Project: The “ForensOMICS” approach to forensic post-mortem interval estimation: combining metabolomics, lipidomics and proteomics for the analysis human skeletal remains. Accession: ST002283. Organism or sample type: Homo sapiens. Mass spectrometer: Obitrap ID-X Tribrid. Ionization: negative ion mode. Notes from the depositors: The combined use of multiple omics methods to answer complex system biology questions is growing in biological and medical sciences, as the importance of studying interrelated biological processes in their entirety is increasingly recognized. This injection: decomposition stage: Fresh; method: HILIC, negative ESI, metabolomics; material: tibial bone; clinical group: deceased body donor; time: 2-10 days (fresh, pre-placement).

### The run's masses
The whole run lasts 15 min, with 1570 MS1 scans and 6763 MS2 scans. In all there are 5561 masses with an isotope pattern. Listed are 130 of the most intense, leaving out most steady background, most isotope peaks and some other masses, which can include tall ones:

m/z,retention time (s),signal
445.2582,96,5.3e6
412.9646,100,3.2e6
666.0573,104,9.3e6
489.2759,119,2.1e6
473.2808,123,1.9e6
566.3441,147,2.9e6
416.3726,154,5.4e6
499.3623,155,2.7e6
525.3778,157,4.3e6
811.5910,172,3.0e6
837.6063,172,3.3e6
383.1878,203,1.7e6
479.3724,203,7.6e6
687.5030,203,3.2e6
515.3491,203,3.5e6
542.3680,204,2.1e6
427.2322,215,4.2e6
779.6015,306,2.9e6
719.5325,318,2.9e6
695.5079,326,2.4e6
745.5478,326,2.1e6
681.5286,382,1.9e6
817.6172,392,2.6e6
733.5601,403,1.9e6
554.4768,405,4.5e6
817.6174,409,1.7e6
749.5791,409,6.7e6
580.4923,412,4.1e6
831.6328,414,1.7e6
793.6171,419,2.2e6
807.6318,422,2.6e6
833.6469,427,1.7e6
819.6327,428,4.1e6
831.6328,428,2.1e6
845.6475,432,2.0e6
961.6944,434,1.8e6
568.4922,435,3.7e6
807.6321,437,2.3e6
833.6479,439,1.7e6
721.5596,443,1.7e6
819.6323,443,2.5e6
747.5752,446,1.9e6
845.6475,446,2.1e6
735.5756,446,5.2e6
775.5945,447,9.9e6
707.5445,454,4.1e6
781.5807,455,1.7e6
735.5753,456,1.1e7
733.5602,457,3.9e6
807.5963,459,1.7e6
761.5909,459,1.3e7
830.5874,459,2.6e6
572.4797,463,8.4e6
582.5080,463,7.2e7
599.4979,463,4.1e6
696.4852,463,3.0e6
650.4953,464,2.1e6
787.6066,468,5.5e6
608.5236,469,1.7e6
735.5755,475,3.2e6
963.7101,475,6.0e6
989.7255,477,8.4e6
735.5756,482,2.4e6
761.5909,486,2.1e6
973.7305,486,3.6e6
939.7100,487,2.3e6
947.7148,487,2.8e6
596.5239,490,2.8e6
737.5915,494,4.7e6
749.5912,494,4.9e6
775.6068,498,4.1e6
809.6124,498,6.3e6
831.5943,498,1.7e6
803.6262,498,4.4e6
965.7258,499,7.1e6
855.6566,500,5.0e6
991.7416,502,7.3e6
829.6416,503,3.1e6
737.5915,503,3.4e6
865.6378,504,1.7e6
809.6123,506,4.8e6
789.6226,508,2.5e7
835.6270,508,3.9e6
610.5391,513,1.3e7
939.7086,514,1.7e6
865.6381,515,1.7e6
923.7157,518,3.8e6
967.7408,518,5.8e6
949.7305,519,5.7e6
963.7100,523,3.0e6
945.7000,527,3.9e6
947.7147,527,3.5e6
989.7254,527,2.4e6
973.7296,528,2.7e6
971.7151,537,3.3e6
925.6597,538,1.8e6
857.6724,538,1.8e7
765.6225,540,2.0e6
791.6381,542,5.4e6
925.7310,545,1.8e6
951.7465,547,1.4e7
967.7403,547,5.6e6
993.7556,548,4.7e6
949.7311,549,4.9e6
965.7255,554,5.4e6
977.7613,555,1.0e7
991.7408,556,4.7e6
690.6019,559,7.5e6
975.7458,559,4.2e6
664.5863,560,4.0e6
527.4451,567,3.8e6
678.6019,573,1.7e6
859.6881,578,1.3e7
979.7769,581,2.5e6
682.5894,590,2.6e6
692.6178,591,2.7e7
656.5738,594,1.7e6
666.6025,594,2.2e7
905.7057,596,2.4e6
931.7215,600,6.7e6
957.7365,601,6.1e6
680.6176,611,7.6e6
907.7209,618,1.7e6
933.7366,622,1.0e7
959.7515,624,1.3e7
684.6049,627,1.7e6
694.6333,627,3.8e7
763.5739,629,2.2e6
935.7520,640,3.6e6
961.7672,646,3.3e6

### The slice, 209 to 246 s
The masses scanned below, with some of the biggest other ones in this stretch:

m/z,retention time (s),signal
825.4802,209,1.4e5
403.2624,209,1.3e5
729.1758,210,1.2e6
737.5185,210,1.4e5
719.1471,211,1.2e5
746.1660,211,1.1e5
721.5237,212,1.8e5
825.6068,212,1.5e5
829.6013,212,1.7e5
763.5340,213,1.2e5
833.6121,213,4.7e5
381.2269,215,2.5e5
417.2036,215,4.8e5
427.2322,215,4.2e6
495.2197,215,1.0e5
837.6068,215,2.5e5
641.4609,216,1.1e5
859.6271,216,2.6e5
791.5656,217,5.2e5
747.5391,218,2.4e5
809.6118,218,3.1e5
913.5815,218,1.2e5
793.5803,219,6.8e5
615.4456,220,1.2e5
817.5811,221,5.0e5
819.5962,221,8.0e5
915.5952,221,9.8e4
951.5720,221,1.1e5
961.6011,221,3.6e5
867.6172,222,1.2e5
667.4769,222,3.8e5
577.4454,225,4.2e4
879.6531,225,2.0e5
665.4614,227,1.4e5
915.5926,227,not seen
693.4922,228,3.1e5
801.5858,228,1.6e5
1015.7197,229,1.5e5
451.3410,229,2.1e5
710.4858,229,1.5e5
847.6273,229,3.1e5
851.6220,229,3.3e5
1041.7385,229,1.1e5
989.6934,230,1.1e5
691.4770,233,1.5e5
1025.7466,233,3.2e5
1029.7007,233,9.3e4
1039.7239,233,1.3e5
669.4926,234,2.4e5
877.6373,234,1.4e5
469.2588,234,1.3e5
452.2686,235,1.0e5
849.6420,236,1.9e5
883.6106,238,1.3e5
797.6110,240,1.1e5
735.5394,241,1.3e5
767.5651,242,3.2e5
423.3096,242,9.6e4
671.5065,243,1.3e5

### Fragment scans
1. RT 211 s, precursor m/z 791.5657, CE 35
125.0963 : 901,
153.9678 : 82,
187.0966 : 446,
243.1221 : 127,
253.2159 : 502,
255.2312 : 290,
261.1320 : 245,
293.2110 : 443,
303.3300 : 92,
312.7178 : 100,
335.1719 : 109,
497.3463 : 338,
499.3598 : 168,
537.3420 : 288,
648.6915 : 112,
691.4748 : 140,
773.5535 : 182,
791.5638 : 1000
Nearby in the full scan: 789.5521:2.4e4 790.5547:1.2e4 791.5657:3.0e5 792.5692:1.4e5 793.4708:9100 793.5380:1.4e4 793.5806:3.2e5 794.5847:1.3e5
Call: Composition C46H79O10-; not identified further.
Peaks:
  125.0963 C8H13O-
  187.0966 C9H15O4-
  243.1221 C12H19O5-
  253.2159 C16H29O2-
  255.2312 C16H31O2-
  261.1320 C12H21O6-
  293.2110 C18H29O3-
  335.1719 C15H27O8-
  497.3463 C28H49O7-
  499.3598 C28H51O7-
  537.3420 C30H49O8-
  691.4748 C40H67O9- (C6H12O lost)
  773.5535 C46H77O9- (H2O lost)
  791.5638 precursor

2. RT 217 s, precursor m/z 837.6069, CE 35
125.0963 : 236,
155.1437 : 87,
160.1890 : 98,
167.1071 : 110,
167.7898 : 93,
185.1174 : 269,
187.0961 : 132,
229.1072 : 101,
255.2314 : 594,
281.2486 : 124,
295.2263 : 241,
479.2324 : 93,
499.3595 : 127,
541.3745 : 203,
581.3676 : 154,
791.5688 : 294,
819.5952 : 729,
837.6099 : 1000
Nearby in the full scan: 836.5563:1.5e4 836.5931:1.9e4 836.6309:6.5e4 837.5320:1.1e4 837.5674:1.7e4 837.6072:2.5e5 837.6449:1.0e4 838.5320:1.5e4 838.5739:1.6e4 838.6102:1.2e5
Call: Ion formula probably C48H85O11-. This ion alone may not settle the call.
Peaks:
  125.0963 C8H13O-
  155.1437 C10H19O-
  167.1071 C10H15O2-
  185.1174 C10H17O3-
  187.0961 C9H15O4-
  229.1072 C11H17O5-
  255.2314 C16H31O2-
  281.2486 C18H33O2-
  295.2263 C18H31O3-
  499.3595 C28H51O7-
  541.3745 C30H53O8-
  581.3676 C32H53O9-
  791.5688 C46H79O10- (C2H6O lost)
  819.5952 C48H83O10- (H2O lost)
  837.6099 precursor

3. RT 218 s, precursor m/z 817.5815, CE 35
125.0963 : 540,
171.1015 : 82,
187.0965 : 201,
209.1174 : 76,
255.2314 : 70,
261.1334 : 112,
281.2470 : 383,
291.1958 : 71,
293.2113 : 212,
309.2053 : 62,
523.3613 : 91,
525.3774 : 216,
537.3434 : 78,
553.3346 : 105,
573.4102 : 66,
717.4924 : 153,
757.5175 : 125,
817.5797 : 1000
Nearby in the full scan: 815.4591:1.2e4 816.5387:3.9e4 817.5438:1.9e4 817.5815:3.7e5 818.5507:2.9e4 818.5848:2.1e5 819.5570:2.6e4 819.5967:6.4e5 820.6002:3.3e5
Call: Ion formula probably C48H81O10-.
Peaks:
  125.0963 C8H13O-
  171.1015 C9H15O3-
  187.0965 C9H15O4-
  209.1174 C12H17O3-
  255.2314 C16H31O2-
  261.1334 C12H21O6-
  281.2470 C18H33O2-
  291.1958 C18H27O3-
  293.2113 C18H29O3-
  309.2053 C18H29O4-
  523.3613 C30H51O7-
  525.3774 C30H53O7-
  537.3434 C30H49O8-
  553.3346 C30H49O9-
  573.4102 C35H57O6-
  717.4924 C42H69O9- (C6H12O lost)
  757.5175 C45H73O9- (C3H8O lost)
  817.5797 precursor

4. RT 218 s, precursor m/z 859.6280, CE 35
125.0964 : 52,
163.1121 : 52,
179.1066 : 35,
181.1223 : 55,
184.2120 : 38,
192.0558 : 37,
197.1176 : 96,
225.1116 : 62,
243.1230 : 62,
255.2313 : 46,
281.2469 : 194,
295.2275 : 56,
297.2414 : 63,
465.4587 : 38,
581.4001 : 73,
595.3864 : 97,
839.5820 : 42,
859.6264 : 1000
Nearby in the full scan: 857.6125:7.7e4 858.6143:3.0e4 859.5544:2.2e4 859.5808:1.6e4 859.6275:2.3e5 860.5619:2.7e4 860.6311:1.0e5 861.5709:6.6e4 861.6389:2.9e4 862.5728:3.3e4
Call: Ion formula probably C51H87O10-.
Peaks:
  125.0964 C8H13O-
  163.1121 C11H15O-
  179.1066 C11H15O2-
  181.1223 C11H17O2-
  197.1176 C11H17O3-
  225.1116 C12H17O4-
  243.1230 C12H19O5-
  255.2313 C16H31O2-
  281.2469 C18H33O2-
  295.2275 C18H31O3-
  297.2414 C18H33O3-
  581.4001 C33H57O8-
  595.3864 C33H55O9-
  859.6264 precursor

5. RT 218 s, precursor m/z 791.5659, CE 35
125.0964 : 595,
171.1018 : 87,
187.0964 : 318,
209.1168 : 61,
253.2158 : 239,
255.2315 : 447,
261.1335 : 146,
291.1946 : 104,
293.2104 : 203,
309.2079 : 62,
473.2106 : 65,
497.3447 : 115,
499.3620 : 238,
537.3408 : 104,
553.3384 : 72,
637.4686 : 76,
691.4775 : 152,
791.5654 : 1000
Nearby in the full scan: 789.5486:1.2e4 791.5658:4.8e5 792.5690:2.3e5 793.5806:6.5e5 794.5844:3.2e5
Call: Ion formula probably C46H79O10-.
Peaks:
  125.0964 C8H13O-
  171.1018 C9H15O3-
  187.0964 C9H15O4-
  209.1168 C12H17O3-
  253.2158 C16H29O2-
  255.2315 C16H31O2-
  261.1335 C12H21O6-
  291.1946 C18H27O3-
  293.2104 C18H29O3-
  309.2079 C18H29O4-
  497.3447 C28H49O7-
  499.3620 C28H51O7-
  537.3408 C30H49O8-
  553.3384 C30H49O9-
  637.4686 C37H65O8- (C9H14O2 lost)
  691.4775 C40H67O9- (C6H12O lost)
  791.5654 precursor

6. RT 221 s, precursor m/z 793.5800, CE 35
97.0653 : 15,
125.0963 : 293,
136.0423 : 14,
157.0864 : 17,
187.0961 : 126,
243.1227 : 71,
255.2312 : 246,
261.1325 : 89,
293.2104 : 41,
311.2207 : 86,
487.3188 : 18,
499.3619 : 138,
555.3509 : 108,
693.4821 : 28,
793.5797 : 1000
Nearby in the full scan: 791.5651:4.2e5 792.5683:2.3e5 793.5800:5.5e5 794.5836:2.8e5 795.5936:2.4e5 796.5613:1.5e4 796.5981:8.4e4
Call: Ion formula probably C46H81O10-.
Peaks:
  97.0653 C6H9O-
  125.0963 C8H13O-
  157.0864 C8H13O3-
  187.0961 C9H15O4-
  243.1227 C12H19O5-
  255.2312 C16H31O2-
  261.1325 C12H21O6-
  293.2104 C18H29O3-
  311.2207 C18H31O4-
  499.3619 C28H51O7-
  555.3509 C30H51O9-
  793.5797 precursor

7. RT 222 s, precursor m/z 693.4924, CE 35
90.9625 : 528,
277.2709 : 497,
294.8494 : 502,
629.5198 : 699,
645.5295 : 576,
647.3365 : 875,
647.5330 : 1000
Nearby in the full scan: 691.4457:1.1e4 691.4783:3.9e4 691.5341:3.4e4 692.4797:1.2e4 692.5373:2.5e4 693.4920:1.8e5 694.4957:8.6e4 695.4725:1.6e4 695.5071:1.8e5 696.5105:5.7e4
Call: Ion formula probably C38H68F3O7-. This ion alone may not settle the call. Much of the strong signal is not assigned to this ion.

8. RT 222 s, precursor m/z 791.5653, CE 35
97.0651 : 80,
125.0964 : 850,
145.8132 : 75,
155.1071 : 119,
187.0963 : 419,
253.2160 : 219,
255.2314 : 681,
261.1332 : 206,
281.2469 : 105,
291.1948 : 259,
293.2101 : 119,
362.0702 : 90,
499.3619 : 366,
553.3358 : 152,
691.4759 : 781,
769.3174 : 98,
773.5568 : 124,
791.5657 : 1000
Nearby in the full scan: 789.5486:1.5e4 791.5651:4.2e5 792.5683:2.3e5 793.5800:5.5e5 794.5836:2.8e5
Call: Composition C46H79O10-; not identified further.
Peaks:
  97.0651 C6H9O-
  125.0964 C8H13O-
  155.1071 C9H15O2-
  187.0963 C9H15O4-
  253.2160 C16H29O2-
  255.2314 C16H31O2-
  261.1332 C12H21O6-
  281.2469 C18H33O2-
  291.1948 C18H27O3-
  293.2101 C18H29O3-
  499.3619 C28H51O7-
  553.3358 C30H49O9-
  691.4759 C40H67O9- (C6H12O lost)
  773.5568 C46H77O9- (H2O lost)
  791.5657 precursor

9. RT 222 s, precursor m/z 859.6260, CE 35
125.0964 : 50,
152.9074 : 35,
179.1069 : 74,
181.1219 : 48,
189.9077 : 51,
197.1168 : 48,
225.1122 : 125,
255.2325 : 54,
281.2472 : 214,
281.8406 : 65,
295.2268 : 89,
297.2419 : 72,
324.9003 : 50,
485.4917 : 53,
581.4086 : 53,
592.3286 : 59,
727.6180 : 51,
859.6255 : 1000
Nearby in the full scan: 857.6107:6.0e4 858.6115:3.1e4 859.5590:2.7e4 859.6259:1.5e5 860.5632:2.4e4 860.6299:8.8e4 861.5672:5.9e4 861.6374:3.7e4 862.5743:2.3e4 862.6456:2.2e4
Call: Ion formula probably C51H87O10-.
Peaks:
  125.0964 C8H13O-
  179.1069 C11H15O2-
  181.1219 C11H17O2-
  197.1168 C11H17O3-
  225.1122 C12H17O4-
  255.2325 C16H31O2-
  281.2472 C18H33O2-
  295.2268 C18H31O3-
  297.2419 C18H33O3-
  485.4917 C31H65O3-
  581.4086 C33H57O8-
  727.6180 C47H83O5- (C4H4O5 lost)
  859.6255 precursor

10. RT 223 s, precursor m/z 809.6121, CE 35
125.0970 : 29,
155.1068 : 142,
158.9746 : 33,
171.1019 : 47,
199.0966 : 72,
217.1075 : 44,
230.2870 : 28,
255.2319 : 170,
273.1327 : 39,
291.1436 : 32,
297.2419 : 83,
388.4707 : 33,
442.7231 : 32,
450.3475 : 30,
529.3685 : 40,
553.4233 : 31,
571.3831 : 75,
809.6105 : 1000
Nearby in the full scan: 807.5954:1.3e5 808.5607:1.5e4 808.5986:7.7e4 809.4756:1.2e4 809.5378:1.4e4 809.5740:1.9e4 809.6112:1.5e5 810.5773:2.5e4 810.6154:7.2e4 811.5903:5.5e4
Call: Ion formula probably C47H85O10-.
Peaks:
  125.0970 C8H13O-
  155.1068 C9H15O2-
  171.1019 C9H15O3-
  199.0966 C10H15O4-
  217.1075 C10H17O5-
  255.2319 C16H31O2-
  273.1327 C13H21O6-
  291.1436 C13H23O7-
  297.2419 C18H33O3-
  529.3685 C29H53O8-
  571.3831 C31H55O9-
  809.6105 precursor

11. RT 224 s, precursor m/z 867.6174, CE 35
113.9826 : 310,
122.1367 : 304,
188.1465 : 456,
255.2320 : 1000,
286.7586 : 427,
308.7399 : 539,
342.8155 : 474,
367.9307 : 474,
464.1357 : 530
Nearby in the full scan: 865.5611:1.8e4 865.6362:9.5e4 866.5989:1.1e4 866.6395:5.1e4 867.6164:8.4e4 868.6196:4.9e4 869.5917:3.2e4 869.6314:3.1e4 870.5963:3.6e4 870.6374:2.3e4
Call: Ion formula probably C49H87O12-. This ion alone may not settle the call.

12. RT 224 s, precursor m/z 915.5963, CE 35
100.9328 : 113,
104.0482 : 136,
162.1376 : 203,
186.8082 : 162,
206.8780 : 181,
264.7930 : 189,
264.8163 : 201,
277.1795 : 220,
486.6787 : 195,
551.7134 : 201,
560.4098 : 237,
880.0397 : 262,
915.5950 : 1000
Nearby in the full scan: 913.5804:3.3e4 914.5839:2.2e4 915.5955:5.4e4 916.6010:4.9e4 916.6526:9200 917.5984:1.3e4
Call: Ion formula probably C56H83O10-. This ion alone may not settle the call. Much of the strong signal is not assigned to this ion.

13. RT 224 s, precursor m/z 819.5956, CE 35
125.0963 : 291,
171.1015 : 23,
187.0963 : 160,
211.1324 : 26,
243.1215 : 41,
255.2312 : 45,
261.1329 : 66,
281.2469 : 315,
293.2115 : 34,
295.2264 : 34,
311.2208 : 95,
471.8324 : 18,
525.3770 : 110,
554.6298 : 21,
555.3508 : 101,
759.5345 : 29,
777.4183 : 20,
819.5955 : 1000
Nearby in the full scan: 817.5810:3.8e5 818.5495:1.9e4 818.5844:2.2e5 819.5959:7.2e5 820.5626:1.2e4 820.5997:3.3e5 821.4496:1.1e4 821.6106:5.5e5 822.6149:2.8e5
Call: Ion formula probably C48H83O10-.
Peaks:
  125.0963 C8H13O-
  171.1015 C9H15O3-
  187.0963 C9H15O4-
  211.1324 C12H19O3-
  243.1215 C12H19O5-
  255.2312 C16H31O2-
  261.1329 C12H21O6-
  281.2469 C18H33O2-
  293.2115 C18H29O3-
  295.2264 C18H31O3-
  311.2208 C18H31O4-
  525.3770 C30H53O7-
  555.3508 C30H51O9-
  759.5345 C45H75O9- (C3H8O lost)
  819.5955 precursor

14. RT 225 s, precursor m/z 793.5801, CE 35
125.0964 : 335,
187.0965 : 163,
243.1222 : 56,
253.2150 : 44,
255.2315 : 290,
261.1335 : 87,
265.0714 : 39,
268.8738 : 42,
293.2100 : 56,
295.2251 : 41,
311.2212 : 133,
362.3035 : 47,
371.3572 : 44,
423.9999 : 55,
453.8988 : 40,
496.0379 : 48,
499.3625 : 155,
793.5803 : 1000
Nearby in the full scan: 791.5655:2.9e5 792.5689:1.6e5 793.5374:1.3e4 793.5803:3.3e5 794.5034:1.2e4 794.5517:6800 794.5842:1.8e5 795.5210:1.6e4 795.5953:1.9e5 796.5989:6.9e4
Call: Ion formula probably C46H81O10-.
Peaks:
  125.0964 C8H13O-
  187.0965 C9H15O4-
  243.1222 C12H19O5-
  253.2150 C16H29O2-
  255.2315 C16H31O2-
  261.1335 C12H21O6-
  265.0714 C13H13O6-
  293.2100 C18H29O3-
  295.2251 C18H31O3-
  311.2212 C18H31O4-
  499.3625 C28H51O7-
  793.5803 precursor

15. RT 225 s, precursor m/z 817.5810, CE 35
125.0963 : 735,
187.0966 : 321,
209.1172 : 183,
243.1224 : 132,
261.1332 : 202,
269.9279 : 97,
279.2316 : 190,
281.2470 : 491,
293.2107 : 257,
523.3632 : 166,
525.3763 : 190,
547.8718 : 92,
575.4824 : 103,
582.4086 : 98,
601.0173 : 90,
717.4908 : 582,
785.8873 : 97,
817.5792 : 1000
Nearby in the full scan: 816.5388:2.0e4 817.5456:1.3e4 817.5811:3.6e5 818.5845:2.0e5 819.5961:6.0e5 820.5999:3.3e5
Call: Composition C48H81O10-; not identified further.
Peaks:
  125.0963 C8H13O-
  187.0966 C9H15O4-
  209.1172 C12H17O3-
  243.1224 C12H19O5-
  261.1332 C12H21O6-
  279.2316 C18H31O2-
  281.2470 C18H33O2-
  293.2107 C18H29O3-
  523.3632 C30H51O7-
  525.3763 C30H53O7-
  717.4908 C42H69O9- (C6H12O lost)
  817.5792 precursor

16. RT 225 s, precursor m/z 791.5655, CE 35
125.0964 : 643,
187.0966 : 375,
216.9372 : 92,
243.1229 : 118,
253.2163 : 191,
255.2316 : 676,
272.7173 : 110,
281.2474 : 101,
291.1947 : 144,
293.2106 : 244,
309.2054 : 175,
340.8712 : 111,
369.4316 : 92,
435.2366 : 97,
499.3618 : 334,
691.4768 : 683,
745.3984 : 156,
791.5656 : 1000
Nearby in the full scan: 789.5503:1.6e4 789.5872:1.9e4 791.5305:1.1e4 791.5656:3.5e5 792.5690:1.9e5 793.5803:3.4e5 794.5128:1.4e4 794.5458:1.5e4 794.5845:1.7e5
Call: Ion formula probably C46H79O10-.
Peaks:
  125.0964 C8H13O-
  187.0966 C9H15O4-
  243.1229 C12H19O5-
  253.2163 C16H29O2-
  255.2316 C16H31O2-
  281.2474 C18H33O2-
  291.1947 C18H27O3-
  293.2106 C18H29O3-
  309.2054 C18H29O4-
  435.2366 C24H35O7-
  499.3618 C28H51O7-
  691.4768 C40H67O9- (C6H12O lost)
  791.5656 precursor

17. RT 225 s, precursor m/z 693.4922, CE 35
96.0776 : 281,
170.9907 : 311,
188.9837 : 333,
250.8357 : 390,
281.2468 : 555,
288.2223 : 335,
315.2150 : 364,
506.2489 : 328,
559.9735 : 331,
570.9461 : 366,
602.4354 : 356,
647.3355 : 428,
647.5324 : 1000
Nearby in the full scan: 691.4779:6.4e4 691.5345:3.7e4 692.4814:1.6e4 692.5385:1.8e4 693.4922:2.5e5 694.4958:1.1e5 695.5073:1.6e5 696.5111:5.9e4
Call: Ion formula probably C38H68F3O7-. This ion alone may not settle the call. Much of the strong signal is not assigned to this ion.

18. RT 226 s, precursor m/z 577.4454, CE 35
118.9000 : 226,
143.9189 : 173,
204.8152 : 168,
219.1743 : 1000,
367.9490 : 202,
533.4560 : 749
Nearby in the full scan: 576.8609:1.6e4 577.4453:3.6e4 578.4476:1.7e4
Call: Ranked ion formulas (unconfirmed): C35H61O6-, score 0.35. Losses from the precursor: CO2 to 533.4560.

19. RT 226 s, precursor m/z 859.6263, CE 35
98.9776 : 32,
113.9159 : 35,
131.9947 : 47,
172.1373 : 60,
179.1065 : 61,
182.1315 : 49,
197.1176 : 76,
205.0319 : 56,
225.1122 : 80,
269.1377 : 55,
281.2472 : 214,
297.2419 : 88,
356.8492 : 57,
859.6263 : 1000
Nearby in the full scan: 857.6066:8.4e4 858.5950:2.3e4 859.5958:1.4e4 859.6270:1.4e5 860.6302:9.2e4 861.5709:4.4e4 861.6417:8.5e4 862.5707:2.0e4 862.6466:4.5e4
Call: Ion formula probably C51H87O10-.
Peaks:
  179.1065 C11H15O2-
  197.1176 C11H17O3-
  225.1122 C12H17O4-
  269.1377 C14H21O5-
  281.2472 C18H33O2-
  297.2419 C18H33O3-
  859.6263 precursor

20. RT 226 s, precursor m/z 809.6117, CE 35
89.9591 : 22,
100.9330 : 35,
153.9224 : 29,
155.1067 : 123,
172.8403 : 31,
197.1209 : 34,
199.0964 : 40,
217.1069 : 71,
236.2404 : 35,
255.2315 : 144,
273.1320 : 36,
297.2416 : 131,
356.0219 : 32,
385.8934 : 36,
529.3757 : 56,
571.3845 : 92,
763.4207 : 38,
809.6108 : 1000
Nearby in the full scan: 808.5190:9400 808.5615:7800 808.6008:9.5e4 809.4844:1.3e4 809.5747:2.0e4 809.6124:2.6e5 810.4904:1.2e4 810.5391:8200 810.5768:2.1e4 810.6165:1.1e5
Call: Ion formula probably C47H85O10-.
Peaks:
  155.1067 C9H15O2-
  199.0964 C10H15O4-
  217.1069 C10H17O5-
  255.2315 C16H31O2-
  273.1320 C13H21O6-
  297.2416 C18H33O3-
  529.3757 C29H53O8-
  571.3845 C31H55O9-
  809.6108 precursor

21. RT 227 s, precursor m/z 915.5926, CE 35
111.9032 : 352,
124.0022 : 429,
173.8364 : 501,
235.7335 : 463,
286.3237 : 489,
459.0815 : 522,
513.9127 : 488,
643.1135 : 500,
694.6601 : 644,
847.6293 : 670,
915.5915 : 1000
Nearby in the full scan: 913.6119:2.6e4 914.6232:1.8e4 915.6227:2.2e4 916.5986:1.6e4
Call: Ion formula probably C56H83O10-. This ion alone may not settle the call. Much of the strong signal is not assigned to this ion.

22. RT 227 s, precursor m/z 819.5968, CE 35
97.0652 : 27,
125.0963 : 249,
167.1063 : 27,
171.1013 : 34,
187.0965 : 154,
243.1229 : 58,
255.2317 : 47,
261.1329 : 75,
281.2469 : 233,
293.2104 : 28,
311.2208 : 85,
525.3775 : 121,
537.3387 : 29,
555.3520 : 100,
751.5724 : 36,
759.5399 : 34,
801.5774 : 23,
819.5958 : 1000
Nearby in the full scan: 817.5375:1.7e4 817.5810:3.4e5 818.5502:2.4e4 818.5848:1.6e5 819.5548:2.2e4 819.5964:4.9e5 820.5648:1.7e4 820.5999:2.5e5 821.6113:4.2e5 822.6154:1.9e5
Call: Ion formula probably C48H83O10-.
Peaks:
  97.0652 C6H9O-
  125.0963 C8H13O-
  167.1063 C10H15O2-
  171.1013 C9H15O3-
  187.0965 C9H15O4-
  243.1229 C12H19O5-
  255.2317 C16H31O2-
  261.1329 C12H21O6-
  281.2469 C18H33O2-
  293.2104 C18H29O3-
  311.2208 C18H31O4-
  525.3775 C30H53O7-
  537.3387 C30H49O8-
  555.3520 C30H51O9-
  751.5724 C44H79O9- (C4H4O lost)
  759.5399 C45H75O9- (C3H8O lost)
  819.5958 precursor

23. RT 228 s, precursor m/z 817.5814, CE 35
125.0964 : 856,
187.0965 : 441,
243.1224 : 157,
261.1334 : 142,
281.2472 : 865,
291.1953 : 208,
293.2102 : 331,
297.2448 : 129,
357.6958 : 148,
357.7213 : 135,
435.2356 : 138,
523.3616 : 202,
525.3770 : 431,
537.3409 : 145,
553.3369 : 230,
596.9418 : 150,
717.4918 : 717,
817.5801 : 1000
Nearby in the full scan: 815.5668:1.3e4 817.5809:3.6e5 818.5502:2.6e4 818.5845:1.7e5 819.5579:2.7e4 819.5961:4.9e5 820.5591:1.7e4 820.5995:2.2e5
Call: Ion formula probably C48H81O10-.
Peaks:
  125.0964 C8H13O-
  187.0965 C9H15O4-
  243.1224 C12H19O5-
  261.1334 C12H21O6-
  281.2472 C18H33O2-
  291.1953 C18H27O3-
  293.2102 C18H29O3-
  297.2448 C18H33O3-
  435.2356 C24H35O7-
  523.3616 C30H51O7-
  525.3770 C30H53O7-
  537.3409 C30H49O8-
  553.3369 C30H49O9-
  717.4918 C42H69O9- (C6H12O lost)
  817.5801 precursor

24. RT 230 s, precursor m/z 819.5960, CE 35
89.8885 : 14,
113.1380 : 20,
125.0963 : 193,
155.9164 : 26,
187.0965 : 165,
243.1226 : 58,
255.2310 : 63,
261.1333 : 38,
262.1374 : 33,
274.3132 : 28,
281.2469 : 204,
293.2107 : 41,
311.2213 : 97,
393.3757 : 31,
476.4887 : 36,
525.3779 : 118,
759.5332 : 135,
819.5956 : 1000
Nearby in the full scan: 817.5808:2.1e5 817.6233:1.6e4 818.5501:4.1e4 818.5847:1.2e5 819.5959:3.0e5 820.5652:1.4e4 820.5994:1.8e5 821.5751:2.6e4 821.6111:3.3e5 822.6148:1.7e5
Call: Composition C48H83O10-; not identified further.
Peaks:
  125.0963 C8H13O-
  187.0965 C9H15O4-
  243.1226 C12H19O5-
  255.2310 C16H31O2-
  261.1333 C12H21O6-
  281.2469 C18H33O2-
  293.2107 C18H29O3-
  311.2213 C18H31O4-
  393.3757 C26H49O2-
  525.3779 C30H53O7-
  759.5332 C45H75O9- (C3H8O lost)
  819.5956 precursor

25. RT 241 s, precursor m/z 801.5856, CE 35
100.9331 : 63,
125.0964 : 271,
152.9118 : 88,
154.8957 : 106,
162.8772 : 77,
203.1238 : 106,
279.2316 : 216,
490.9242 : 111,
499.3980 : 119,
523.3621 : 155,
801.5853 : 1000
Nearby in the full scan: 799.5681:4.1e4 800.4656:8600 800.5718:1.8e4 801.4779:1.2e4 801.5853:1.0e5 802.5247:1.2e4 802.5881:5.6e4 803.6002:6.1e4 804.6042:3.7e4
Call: Ion formula probably C48H81O9-.
Peaks:
  125.0964 C8H13O-
  279.2316 C18H31O2-
  499.3980 C29H55O6-
  523.3621 C30H51O7-
  801.5853 precursor

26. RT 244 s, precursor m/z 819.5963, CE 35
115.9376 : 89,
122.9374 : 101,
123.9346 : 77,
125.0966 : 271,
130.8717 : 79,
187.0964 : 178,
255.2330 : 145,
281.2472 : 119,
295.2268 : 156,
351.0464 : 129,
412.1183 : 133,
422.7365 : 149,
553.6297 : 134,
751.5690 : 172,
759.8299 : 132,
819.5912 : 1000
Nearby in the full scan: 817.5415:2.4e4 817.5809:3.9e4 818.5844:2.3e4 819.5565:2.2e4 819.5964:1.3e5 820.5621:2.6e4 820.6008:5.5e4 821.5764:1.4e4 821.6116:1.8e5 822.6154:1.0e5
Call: Ion formula probably C48H83O10-.
Peaks:
  125.0966 C8H13O-
  187.0964 C9H15O4-
  255.2330 C16H31O2-
  281.2472 C18H33O2-
  295.2268 C18H31O3-
  751.5690 C44H79O9- (C4H4O lost)
  819.5912 precursor

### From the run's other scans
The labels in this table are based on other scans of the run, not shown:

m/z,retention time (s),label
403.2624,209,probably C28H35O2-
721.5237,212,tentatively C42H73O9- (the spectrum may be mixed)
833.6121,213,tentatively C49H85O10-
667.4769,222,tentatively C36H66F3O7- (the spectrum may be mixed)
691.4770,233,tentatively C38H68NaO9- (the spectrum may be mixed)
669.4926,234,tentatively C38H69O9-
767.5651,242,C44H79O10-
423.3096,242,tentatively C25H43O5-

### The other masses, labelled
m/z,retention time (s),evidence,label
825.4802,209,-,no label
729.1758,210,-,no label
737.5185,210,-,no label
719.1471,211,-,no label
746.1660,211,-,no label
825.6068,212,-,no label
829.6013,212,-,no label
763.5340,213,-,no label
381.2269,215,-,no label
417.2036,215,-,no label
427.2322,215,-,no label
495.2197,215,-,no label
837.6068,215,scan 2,tentatively C48H85O11-
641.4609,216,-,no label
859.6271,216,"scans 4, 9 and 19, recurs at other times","tentatively C51H87O10- (perhaps background, or a peak's tail)"
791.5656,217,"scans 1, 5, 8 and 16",C46H79O10-
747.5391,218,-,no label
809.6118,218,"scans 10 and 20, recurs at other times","tentatively C47H85O10- (perhaps background, or a peak's tail)"
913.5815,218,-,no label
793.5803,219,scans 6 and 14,tentatively C46H81O10-
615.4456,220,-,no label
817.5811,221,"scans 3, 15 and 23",tentatively C48H81O10-
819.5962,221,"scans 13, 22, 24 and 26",tentatively C48H83O10-
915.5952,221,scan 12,"tentatively C56H83O10- (the spectrum may be mixed), which with 961.6011 and 951.5720 fits [M-H]- of C56H84O10"
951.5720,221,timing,probably [M+Cl]- of the molecule that gives 915.5952 (tentatively C56H84O10)
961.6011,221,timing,probably [M+HCOO]- of the molecule that gives 915.5952 (tentatively C56H84O10)
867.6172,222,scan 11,tentatively C49H87O12-
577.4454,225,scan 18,no label
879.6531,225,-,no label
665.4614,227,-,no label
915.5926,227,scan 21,"tentatively C56H83O10- (the spectrum may be mixed) (not in the survey scan, so doubtful)"
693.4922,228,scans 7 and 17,tentatively C38H68F3O7- (the spectrum may be mixed)
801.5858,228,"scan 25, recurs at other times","tentatively C48H81O9- (perhaps background, or a peak's tail)"
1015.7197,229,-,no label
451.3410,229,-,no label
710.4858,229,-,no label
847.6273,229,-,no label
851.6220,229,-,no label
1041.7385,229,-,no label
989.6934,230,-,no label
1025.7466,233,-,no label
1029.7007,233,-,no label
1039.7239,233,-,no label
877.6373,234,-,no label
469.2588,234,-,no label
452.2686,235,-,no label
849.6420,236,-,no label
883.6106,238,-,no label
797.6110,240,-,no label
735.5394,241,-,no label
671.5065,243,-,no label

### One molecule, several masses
- At 221 s, 3 masses probably come from one molecule, C56H84O10: 915.5952 [M-H]-, 961.6011 [M+HCOO]- and 951.5720 [M+Cl]-.